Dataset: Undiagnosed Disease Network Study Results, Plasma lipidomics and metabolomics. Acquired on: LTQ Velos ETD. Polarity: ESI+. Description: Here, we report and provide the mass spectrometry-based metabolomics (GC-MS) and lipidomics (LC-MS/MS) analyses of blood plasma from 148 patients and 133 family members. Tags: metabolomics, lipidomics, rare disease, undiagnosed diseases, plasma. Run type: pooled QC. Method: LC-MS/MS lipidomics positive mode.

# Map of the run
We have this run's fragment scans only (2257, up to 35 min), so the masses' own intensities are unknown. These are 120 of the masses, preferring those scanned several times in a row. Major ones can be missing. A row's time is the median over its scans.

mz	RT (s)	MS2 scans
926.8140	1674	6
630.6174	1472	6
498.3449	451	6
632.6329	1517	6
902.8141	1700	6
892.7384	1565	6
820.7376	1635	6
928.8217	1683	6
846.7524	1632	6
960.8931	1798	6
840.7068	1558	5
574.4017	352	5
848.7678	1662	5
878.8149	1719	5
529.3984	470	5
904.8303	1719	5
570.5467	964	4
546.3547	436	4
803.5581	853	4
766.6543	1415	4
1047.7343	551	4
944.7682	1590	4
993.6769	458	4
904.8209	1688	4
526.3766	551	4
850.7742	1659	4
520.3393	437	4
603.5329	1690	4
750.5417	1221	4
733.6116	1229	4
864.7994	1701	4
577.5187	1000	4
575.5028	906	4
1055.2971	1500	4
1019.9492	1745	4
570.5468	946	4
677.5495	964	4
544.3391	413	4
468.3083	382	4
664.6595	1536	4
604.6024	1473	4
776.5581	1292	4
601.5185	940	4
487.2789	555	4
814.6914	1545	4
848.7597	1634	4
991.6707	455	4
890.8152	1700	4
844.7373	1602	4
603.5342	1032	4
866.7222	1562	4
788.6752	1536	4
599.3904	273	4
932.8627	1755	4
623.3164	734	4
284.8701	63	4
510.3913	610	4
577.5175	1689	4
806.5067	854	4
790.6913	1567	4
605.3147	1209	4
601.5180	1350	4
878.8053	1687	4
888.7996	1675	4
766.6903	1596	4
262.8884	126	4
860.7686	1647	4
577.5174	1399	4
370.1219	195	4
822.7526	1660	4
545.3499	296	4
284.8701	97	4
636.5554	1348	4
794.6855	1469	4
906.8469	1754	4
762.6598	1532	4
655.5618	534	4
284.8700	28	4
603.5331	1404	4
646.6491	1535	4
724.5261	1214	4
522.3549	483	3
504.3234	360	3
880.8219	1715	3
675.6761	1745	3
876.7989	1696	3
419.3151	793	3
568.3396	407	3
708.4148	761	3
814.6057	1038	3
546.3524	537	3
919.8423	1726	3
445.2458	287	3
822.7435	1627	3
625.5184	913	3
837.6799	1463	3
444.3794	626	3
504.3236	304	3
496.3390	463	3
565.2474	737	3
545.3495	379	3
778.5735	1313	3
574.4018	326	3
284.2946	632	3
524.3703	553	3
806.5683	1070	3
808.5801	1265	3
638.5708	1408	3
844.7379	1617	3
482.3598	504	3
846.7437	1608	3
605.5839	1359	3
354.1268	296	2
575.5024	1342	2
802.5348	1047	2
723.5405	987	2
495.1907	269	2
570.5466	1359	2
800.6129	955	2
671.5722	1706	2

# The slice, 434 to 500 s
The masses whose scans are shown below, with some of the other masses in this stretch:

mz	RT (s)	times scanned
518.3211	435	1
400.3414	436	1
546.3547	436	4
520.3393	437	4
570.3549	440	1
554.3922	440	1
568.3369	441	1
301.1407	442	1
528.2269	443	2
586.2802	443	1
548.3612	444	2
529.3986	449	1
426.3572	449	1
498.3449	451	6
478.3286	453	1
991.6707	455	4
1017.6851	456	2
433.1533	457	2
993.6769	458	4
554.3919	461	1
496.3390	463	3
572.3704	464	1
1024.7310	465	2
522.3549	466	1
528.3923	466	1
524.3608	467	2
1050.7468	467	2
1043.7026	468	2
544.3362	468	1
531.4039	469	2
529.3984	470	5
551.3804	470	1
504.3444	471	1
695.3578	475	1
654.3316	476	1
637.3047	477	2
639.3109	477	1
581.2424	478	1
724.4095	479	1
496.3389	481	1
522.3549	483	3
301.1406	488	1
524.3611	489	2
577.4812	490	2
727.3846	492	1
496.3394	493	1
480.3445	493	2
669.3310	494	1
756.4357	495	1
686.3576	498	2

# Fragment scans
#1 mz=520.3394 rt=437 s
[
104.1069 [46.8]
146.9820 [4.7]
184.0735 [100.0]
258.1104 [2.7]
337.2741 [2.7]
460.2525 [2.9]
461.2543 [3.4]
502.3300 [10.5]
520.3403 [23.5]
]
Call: Ion C26H51NO7P+, likely [M+H]+ of C26H50NO7P; structure open. (p = 0.96).
Peak assignments: 104.1069 = C5H14NO+ | 184.0735 = C5H15NO4P+ | 502.3300 = C26H49NO6P+ (H2O lost) | 520.3403 = precursor

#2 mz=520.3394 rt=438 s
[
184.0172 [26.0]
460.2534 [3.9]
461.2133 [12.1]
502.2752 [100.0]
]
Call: Composition C26H51NO7P+; not identified further. A better scan would help confirm this. Much of the strong signal is not assigned to this ion.

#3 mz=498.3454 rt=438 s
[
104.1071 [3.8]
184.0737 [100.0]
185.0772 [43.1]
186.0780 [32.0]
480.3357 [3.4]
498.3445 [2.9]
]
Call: Best ion formula, uncertain: C24H51NO7P+. What was isolated is the M+2 isotope of that ion. (p = 0.84)

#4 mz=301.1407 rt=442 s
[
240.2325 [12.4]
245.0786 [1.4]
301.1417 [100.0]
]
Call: Composition C16H22NaO4+; not identified further. Another ion of the same compound would help confirm this.

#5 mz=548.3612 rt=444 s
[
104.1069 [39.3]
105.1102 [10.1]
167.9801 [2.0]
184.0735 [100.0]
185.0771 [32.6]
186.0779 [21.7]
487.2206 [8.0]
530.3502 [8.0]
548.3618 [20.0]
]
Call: A weak lead: LPC 20:3, C28H52NO7P, [M+H]+. What was isolated is the M+2 isotope of that ion. (p = 0.53)

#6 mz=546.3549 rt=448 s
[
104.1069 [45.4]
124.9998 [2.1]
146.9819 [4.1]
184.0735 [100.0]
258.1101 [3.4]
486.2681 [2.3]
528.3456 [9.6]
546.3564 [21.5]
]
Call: Likely the lipid LPC 20:3 (C28H52NO7P, [M+H]+). (p = 0.72).
Peak assignments: 104.1069 = C5H14NO+ | 184.0735 = C5H15NO4P+ | 528.3456 = C28H51NO6P+ (H2O lost) | 546.3564 = precursor

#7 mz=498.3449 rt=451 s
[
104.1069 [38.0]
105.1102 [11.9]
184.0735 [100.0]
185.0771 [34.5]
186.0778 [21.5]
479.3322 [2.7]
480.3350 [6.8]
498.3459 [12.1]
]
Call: Best ion formula, uncertain: C24H51NO7P+. What was isolated is the M+2 isotope of that ion. (p = 0.77)

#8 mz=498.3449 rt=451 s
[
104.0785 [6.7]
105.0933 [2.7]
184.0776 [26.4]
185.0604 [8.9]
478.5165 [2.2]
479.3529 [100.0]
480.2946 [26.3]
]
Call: Best ion formula, uncertain: C24H51NO7P+. What was isolated is the M+2 isotope of that ion.

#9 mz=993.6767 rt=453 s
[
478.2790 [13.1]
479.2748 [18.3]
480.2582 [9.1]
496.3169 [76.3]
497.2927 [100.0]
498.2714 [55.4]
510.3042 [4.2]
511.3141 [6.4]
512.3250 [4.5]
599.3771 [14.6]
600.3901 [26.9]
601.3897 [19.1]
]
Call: Best ion formula, uncertain: C48H101N2O14P2+. What was isolated is the M+2 isotope of that ion. (p = 0.84)

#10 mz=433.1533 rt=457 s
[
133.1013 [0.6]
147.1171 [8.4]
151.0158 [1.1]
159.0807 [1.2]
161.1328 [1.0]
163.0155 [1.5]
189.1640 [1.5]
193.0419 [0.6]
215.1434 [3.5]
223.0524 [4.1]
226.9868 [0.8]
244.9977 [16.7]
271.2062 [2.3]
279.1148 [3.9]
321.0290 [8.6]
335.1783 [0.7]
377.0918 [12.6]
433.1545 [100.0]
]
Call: Candidate ion formulas, none certain: C19H31O7P2+ 0.42; C24H27NaO4P+ 0.11. Neutral losses: C4H8 to 377.0918. By mass alone: 161.1328 C12H17+, 147.1171 C11H15+.

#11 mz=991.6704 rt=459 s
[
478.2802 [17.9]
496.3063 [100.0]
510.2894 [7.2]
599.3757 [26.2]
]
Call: Best ion formula, uncertain: C48H101N2O14P2+. (p = 0.55).
Peak assignments: 496.3063 = C30H42NO5+

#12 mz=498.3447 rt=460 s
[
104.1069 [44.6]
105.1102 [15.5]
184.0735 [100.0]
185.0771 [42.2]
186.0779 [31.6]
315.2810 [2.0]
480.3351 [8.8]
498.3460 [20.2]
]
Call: Best ion formula, uncertain: C24H51NO7P+. What was isolated is the M+2 isotope of that ion. (p = 0.64)

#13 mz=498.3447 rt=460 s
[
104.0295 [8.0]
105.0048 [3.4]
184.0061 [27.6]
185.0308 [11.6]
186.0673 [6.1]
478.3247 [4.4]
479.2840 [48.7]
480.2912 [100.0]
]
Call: Best ion formula, uncertain: C24H51NO7P+. What was isolated is the M+2 isotope of that ion.

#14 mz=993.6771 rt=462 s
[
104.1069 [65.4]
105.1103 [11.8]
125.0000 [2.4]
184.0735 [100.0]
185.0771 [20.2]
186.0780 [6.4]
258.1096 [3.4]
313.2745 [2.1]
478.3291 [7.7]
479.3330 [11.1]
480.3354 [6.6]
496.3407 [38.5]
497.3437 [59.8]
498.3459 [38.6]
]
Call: Best ion formula, uncertain: C48H101N2O14P2+. What was isolated is the M+2 isotope of that ion. (p = 0.81)

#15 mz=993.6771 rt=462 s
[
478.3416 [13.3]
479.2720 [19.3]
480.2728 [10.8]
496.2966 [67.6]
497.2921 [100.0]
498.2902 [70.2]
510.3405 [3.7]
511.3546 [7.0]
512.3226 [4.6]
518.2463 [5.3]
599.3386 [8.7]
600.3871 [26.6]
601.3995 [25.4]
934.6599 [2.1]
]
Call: Best ion formula, uncertain: C48H101N2O14P2+. What was isolated is the M+2 isotope of that ion. (p = 0.51)

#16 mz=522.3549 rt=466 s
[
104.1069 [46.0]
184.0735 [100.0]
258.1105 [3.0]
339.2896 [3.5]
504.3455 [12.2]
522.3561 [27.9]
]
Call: LPC 18:1, C26H52NO7P, [M+H]+; lysophosphatidylcholine by its class-specific fragments. The chain is known only by its carbons and double bonds.
Peak assignments: 104.1069 = C5H14NO+ | 184.0735 = C5H15NO4P+ | 504.3455 = C26H51NO6P+ (H2O lost) | 522.3561 = precursor

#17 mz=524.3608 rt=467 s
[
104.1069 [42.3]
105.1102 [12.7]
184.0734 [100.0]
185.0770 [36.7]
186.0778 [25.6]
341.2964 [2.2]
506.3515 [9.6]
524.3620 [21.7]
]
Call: Composition C26H53NO7P+; not identified further. (p = 0.92) Class: Glycerophospholipids. What was isolated is the M+2 isotope of that ion.

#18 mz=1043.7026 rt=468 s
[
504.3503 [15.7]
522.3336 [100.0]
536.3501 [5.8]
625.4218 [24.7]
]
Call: Elutes with scan 16, and the two masses fit one molecule, C26H52NO7P, as [M+H]+ there and [2M+H]+ here. The ion is then C52H105N2O14P2+.

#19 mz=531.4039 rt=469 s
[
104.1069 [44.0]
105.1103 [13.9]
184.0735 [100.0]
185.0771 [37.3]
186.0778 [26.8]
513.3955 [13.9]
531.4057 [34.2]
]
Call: Neutral losses: H2O to 513.3955. By mass alone: 104.1069 C5H14NO+. Possible markers: 104.1069 (choline).

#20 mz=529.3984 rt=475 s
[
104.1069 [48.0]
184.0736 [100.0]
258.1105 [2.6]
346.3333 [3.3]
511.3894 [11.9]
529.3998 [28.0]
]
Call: Candidate ion formulas, none certain: C32H53N2O4+ 0.75; C25H58N2O7P+ 0.23. If right, neutral C32H52N2O4, [M+H]+. If C32H53N2O4+: peaks explained: 511.3894 C32H51N2O3+, 104.1069 C5H14NO+. Neutral losses: H2O to 511.3894.

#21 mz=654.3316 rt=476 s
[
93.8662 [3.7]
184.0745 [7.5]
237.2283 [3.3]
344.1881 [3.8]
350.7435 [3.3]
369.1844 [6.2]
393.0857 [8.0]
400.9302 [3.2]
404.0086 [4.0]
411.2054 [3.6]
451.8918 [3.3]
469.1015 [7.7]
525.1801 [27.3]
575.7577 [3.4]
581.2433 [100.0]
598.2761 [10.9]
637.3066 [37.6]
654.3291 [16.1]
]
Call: Best ion formula, uncertain: C33H54NO8P2+. (p = 0.58).
Peak assignments: 393.0857 = C15H23O8P2+ | 525.1801 = C25H35O8P2+ | 581.2433 = C29H43O8P2+ (C4H11N lost) | 637.3066 = C33H51O8P2+ (NH3 lost) | 654.3291 = precursor
Chance of each structure for C33H50O8P2 [M+NH4]+: 0.33 CC(C)(C)c1ccc(OP2(=O)OCC3(CO2)COP(=O)(Oc2ccc(C(C)(C)C)cc2C(C)(C)C)OC3)c(C(C)(C)C)c1 | 0.67 not listed

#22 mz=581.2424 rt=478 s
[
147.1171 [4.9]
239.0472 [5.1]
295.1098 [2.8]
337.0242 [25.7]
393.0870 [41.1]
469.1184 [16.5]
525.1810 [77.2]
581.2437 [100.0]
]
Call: Candidate ion formulas, none certain: C30H37N4O6S+ 0.12. Neutral losses: C4H8 to 525.1810. By mass alone: 147.1171 C11H15+.

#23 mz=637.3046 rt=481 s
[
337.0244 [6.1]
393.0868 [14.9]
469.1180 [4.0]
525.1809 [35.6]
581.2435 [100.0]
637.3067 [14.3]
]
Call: Best ion formula, uncertain: C33H51O8P2+. Another ion of the same compound would help confirm this. (p = 0.68).
Peak assignments: 337.0244 = C11H15O8P2+ | 393.0868 = C15H23O8P2+ | 525.1809 = C25H35O8P2+ | 581.2435 = C29H43O8P2+ (C4H8 lost) | 637.3067 = precursor

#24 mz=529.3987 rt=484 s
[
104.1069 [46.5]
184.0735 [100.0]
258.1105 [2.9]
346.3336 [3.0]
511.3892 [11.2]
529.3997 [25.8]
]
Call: Candidate ion formulas, none certain: C32H53N2O4+ 0.88; C25H58N2O7P+ 0.10. If right, neutral C32H52N2O4, [M+H]+. If C32H53N2O4+: assigned product ions: 511.3892 C32H51N2O3+, 104.1069 C5H14NO+. Neutral losses: H2O to 511.3892.

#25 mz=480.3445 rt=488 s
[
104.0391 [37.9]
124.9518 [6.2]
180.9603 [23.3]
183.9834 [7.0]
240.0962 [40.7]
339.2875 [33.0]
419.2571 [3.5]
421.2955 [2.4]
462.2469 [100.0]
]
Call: Composition C24H51NO6P+; not identified further. A better scan would help confirm this. Much of the strong signal is not assigned to this ion.

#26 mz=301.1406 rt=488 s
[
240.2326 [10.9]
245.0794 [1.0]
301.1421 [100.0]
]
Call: Composition C16H22NaO4+; not identified further. Another ion of the same compound would help confirm this.

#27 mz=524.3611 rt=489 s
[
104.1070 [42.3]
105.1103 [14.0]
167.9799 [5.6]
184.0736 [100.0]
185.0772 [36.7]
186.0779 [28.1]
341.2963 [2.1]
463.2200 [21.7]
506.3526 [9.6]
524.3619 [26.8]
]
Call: Composition C26H53NO7P+; not identified further. What was isolated is the M+2 isotope of that ion. (p = 0.98)

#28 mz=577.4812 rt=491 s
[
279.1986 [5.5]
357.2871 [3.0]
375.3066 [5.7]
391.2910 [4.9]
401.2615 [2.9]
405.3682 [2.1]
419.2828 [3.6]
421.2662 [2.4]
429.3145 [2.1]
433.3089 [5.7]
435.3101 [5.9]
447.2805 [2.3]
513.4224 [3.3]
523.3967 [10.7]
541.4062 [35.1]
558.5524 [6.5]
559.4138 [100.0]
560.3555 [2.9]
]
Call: Composition C36H65O5+; not identified further. A better scan would help confirm this. Much of the strong signal is not assigned to this ion.

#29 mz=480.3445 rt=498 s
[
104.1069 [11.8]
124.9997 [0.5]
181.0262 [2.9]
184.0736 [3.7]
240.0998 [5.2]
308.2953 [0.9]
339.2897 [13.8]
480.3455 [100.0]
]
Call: Ion C24H51NO6P+, likely [M+H]+ of C24H50NO6P; structure open. (p = 0.94).
Peak assignments: 104.1069 = C5H14NO+ | 181.0262 = C5H10O5P+ | 184.0736 = C5H15NO4P+ | 240.0998 = C8H19NO5P+ | 308.2953 = C20H38NO+ | 339.2897 = C21H39O3+ | 480.3455 = precursor

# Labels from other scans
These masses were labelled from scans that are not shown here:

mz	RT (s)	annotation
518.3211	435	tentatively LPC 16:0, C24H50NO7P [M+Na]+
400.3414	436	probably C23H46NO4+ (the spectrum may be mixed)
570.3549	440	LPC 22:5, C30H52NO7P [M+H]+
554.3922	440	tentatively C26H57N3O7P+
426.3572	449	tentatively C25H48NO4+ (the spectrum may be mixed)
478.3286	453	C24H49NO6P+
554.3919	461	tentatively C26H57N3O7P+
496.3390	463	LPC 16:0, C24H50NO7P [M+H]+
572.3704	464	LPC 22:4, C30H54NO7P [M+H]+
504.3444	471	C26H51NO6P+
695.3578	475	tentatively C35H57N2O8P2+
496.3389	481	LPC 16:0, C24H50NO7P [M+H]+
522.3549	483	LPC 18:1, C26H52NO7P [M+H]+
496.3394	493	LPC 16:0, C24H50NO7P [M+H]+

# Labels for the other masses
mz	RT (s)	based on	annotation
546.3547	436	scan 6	likely LPC 20:3, C28H52NO7P [M+H]+
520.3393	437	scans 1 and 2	probably C26H50NO7P [M+H]+
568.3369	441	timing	probably [M+Na]+ of the molecule that gives 546.3547 (likely LPC 20:3)
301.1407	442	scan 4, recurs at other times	probably C16H22NaO4+ (perhaps background, or a peak's tail)
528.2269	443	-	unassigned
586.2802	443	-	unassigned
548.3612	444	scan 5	perhaps an isotope peak of C28H53NO7P+
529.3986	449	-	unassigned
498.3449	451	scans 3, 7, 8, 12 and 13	perhaps an isotope peak of C24H51NO7P+
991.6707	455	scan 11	tentatively C48H101N2O14P2+
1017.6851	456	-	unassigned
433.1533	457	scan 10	unassigned
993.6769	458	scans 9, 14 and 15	perhaps an isotope peak of C48H101N2O14P2+
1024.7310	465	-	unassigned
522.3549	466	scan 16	LPC 18:1, C26H52NO7P [M+H]+
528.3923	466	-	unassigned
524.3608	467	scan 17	perhaps an isotope peak of C26H53NO7P+
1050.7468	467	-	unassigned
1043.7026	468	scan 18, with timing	probably [2M+H]+ of the molecule that gives 522.3549 (LPC 18:1)
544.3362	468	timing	probably [M+Na]+ of the molecule that gives 522.3549 (LPC 18:1)
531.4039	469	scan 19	unassigned
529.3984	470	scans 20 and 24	unassigned
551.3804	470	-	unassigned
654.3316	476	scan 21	tentatively C33H54NO8P2+
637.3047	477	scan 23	tentatively C33H51O8P2+
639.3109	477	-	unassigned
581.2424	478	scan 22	unassigned
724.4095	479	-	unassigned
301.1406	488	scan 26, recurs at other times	probably C16H22NaO4+ (perhaps background, or a peak's tail)
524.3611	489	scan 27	perhaps an isotope peak of C26H53NO7P+
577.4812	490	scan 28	probably C36H65O5+ (the spectrum may be mixed)
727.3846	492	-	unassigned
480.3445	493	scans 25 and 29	probably C24H50NO6P [M+H]+
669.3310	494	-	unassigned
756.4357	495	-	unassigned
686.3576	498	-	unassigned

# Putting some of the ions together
- At 436 s, 2 masses probably come from one molecule, likely LPC 20:3 (C28H52NO7P): 546.3547 [M+H]+ and 568.3369 [M+Na]+.
- At 466 s, 3 masses probably come from one molecule, LPC 18:1 (C26H52NO7P): 522.3549 [M+H]+, 544.3362 [M+Na]+ and 1043.7026 [2M+H]+.